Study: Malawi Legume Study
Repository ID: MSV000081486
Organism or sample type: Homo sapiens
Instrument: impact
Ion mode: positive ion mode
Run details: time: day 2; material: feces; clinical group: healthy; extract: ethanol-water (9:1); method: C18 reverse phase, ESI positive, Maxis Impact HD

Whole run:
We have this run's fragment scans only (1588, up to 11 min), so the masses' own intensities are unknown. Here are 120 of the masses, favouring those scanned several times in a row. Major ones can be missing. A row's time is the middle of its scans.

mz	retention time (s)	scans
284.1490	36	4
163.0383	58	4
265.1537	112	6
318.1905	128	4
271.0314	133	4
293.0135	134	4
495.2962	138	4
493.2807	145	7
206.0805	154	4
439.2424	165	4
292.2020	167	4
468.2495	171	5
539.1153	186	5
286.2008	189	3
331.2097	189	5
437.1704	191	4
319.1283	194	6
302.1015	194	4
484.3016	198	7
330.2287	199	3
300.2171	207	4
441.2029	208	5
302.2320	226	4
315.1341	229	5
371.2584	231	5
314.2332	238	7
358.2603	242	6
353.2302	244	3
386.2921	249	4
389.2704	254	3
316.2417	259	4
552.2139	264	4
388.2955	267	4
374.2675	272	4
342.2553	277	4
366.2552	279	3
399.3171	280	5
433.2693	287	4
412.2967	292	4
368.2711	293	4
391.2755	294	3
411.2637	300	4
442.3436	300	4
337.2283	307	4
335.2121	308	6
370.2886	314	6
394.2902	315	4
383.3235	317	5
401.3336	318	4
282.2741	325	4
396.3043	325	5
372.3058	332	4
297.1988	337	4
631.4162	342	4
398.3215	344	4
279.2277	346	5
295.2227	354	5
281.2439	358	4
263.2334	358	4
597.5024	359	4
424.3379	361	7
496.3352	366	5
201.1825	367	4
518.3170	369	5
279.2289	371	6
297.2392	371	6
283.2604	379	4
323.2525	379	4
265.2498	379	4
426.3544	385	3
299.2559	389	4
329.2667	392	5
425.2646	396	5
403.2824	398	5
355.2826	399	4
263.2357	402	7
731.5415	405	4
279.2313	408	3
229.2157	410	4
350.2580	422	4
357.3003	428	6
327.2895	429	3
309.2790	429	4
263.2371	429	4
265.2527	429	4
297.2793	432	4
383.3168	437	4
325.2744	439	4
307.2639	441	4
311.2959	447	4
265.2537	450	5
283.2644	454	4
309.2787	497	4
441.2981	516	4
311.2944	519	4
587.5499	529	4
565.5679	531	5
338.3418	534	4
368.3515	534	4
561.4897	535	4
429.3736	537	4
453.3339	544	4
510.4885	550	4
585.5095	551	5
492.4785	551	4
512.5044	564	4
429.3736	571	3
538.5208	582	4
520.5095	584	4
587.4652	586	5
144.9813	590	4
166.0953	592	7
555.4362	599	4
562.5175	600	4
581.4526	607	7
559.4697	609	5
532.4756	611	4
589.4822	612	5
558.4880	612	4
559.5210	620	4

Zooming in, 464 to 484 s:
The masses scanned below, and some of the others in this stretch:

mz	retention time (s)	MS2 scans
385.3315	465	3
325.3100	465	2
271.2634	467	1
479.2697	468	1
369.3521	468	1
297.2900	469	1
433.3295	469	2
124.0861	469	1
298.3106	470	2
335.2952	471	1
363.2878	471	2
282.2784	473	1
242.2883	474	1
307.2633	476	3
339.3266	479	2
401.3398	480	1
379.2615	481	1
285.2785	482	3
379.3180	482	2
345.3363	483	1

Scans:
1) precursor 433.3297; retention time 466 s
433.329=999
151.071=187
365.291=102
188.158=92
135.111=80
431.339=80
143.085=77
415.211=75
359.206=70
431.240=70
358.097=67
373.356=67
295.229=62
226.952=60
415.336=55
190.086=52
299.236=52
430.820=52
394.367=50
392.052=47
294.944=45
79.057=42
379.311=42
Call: Tentative composition C27H45O4+. A better scan would help confirm this.

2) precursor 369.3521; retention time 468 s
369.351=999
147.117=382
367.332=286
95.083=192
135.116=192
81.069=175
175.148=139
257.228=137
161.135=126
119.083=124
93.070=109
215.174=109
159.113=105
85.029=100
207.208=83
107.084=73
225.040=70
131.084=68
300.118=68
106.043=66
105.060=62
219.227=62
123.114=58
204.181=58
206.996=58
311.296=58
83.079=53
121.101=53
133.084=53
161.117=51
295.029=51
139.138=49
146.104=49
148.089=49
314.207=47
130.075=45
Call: Tentative composition C27H45+.

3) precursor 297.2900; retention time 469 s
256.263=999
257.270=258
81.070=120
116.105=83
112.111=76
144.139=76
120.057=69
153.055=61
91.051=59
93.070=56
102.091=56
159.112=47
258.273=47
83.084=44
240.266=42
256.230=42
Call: Tentative composition C18H37N2O+. A better scan would help confirm this.
Peak assignments:
  81.070 C6H9+
  83.084 C6H11+
  93.070 C7H9+
  102.091 C5H12NO+
  112.111 C7H14N+
  144.139 C8H18NO+
  240.266 C16H34N+ (C2H3NO lost)
  256.263 C16H34NO+ (C2H3N lost)

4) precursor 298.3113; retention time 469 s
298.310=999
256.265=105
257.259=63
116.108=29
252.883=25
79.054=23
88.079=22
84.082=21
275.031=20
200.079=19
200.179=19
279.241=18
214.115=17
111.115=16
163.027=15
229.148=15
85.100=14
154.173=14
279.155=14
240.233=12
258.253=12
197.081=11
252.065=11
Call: Tentative composition C19H40NO+.

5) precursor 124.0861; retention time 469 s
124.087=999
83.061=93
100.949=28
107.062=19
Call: Ion formula C6H10N3+; adduct and structure open. A better scan would help confirm this.

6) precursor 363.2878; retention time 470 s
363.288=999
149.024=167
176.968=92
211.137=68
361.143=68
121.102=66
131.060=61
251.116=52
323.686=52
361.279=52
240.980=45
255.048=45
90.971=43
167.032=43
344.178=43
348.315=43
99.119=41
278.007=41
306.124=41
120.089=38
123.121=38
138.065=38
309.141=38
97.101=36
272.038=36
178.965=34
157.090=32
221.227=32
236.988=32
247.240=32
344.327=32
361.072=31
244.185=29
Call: By mass alone: 138.065 C6H8N3O+, 131.060 C8H7N2+, 97.101 C7H13+.

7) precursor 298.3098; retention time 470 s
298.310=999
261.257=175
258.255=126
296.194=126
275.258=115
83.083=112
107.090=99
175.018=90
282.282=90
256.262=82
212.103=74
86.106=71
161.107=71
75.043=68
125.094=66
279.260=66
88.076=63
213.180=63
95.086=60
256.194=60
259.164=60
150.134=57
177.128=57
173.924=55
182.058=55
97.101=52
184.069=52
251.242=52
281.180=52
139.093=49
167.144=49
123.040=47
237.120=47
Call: Tentative composition C19H40NO+.

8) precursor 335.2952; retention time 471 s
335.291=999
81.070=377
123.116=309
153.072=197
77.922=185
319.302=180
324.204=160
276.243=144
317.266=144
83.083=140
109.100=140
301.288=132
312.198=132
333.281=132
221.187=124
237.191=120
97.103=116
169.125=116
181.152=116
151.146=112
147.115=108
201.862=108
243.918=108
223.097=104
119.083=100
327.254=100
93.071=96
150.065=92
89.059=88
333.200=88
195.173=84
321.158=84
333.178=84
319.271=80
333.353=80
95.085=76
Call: Tentative composition C22H39O2+.

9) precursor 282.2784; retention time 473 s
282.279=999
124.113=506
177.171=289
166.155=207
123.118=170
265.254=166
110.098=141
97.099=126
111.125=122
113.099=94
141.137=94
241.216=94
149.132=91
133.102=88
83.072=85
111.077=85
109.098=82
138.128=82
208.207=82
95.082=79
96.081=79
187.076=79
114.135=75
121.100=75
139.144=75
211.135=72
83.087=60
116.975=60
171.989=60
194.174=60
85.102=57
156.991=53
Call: Tentative composition C18H36NO+. A better scan would help confirm this.

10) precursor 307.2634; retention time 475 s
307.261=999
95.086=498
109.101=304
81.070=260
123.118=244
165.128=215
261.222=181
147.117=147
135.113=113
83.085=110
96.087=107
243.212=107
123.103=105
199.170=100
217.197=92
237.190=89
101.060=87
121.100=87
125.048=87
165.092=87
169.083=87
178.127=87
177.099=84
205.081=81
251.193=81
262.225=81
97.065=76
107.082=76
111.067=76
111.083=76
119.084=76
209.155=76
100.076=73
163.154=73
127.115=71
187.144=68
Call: Probably FA 18:3 ethyl ester, C20H34O2, as [M+H]+.

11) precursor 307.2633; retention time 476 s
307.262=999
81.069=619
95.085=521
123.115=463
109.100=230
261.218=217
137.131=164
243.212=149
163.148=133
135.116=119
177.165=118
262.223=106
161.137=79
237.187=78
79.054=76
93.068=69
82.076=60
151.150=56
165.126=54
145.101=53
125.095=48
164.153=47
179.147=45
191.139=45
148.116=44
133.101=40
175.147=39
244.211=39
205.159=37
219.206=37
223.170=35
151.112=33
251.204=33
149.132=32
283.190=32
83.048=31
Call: C20H35O2+; most likely C20H34O2 as [M+H]+. No structure assigned.
Peak assignments:
  79.054 C6H7+
  81.069 C6H9+
  83.048 C5H7O+
  95.085 C7H11+
  109.100 C8H13+
  123.115 C9H15+
  125.095 C8H13O+
  133.101 C10H13+
  135.116 C10H15+
  137.131 C10H17+
  145.101 C11H13+
  149.132 C11H17+
  151.112 C10H15O+
  163.148 C12H19+
  165.126 C11H17O+
  175.147 C13H19+
  205.159 C14H21O+
  223.170 C14H23O2+ (C6H12 lost)
  307.262 C20H35O2+ precursor

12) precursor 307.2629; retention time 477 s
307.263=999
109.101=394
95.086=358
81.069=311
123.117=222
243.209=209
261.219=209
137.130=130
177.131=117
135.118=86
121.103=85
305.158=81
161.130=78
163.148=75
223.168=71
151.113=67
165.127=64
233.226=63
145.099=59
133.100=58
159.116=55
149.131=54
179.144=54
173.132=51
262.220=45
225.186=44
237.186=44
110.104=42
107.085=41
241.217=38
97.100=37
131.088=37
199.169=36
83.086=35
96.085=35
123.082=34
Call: C20H35O2+; most likely C20H34O2 as [M+H]+. No structure assigned.
Peak assignments:
  81.069 C6H9+
  83.086 C6H11+
  95.086 C7H11+
  97.100 C7H13+
  107.085 C8H11+
  109.101 C8H13+
  123.117 C9H15+
  149.131 C11H17+
  159.116 C12H15+
  163.148 C12H19+
  165.127 C11H17O+
  199.169 C12H23O2+
  223.168 C14H23O2+ (C6H12 lost)
  233.226 C17H29+ (C3H6O2 lost)
  241.217 C15H29O2+ (C5H6 lost)
  243.209 C18H27+
  307.263 C20H35O2+ precursor

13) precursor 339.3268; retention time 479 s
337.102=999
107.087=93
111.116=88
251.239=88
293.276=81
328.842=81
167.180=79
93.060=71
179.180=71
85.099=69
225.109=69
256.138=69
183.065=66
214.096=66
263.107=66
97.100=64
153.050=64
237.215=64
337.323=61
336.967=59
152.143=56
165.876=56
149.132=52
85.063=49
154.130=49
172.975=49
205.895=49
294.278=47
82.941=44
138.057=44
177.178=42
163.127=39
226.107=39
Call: Tentative composition C22H43O2+. A better scan would help confirm this. Some main peaks are unassigned, so the spectrum may be mixed.

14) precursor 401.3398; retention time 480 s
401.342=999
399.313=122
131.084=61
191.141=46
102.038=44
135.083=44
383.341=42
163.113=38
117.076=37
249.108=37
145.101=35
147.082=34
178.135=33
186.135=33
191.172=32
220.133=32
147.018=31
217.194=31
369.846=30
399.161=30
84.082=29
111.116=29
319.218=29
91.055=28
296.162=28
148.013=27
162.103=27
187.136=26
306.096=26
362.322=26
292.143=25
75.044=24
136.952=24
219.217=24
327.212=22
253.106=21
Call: By mass alone: 145.101 C11H13+, 111.116 C8H15+, 75.044 C3H7O2+.

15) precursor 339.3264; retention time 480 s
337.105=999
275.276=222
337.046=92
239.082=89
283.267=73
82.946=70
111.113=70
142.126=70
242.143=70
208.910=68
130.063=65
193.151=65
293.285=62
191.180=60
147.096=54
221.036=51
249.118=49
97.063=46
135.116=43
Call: Tentative composition C22H43O2+. A better scan would help confirm this. Some main peaks are unassigned, so the spectrum may be mixed.

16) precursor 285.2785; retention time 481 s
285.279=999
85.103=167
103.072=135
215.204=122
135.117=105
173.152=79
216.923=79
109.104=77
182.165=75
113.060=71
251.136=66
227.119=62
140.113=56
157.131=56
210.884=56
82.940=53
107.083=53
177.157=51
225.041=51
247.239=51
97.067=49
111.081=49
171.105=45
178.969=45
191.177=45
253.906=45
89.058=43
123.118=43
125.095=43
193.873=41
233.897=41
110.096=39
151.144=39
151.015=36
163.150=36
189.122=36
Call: Tentative composition C18H37O2+.

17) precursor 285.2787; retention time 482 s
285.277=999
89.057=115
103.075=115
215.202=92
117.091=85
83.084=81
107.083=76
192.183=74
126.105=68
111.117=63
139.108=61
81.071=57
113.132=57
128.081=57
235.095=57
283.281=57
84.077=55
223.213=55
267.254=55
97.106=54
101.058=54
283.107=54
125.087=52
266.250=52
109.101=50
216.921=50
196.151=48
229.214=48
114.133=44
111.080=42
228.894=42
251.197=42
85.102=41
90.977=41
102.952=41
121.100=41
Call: Tentative composition C18H37O2+.

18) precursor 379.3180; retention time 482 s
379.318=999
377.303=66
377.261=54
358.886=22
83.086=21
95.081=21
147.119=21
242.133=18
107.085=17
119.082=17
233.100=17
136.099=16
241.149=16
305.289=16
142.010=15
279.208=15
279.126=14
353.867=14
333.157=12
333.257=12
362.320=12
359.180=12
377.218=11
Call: By mass alone: 107.085 C8H11+, 83.086 C6H11+.

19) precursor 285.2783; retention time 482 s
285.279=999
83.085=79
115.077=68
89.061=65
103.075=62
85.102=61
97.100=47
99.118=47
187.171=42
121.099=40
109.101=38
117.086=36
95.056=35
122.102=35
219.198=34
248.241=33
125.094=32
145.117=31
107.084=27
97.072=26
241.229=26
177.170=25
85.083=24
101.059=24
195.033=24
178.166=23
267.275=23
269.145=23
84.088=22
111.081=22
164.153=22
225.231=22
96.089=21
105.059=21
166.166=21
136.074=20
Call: Ion formula C18H37O2+; adduct and structure open. A better scan would help confirm this.

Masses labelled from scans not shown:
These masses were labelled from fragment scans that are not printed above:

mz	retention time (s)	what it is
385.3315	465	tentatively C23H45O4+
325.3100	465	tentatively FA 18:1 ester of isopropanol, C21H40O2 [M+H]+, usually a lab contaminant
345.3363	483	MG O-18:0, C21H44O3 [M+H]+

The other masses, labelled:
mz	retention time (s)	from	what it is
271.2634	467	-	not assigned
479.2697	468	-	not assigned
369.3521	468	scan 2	tentatively C27H45+
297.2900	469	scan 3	tentatively C18H37N2O+
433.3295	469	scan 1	tentatively C27H45O4+
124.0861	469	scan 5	probably C6H10N3+
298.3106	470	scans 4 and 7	tentatively C19H40NO+
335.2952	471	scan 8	tentatively C22H39O2+
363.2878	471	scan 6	not assigned
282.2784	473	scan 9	tentatively C18H36NO+
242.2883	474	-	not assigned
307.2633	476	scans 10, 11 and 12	likely FA 18:3 ethyl ester, C20H34O2 [M+H]+
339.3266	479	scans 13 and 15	tentatively C22H43O2+ (the spectrum may be mixed)
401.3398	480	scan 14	not assigned
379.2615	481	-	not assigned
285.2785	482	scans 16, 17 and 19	tentatively C18H37O2+
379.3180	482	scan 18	not assigned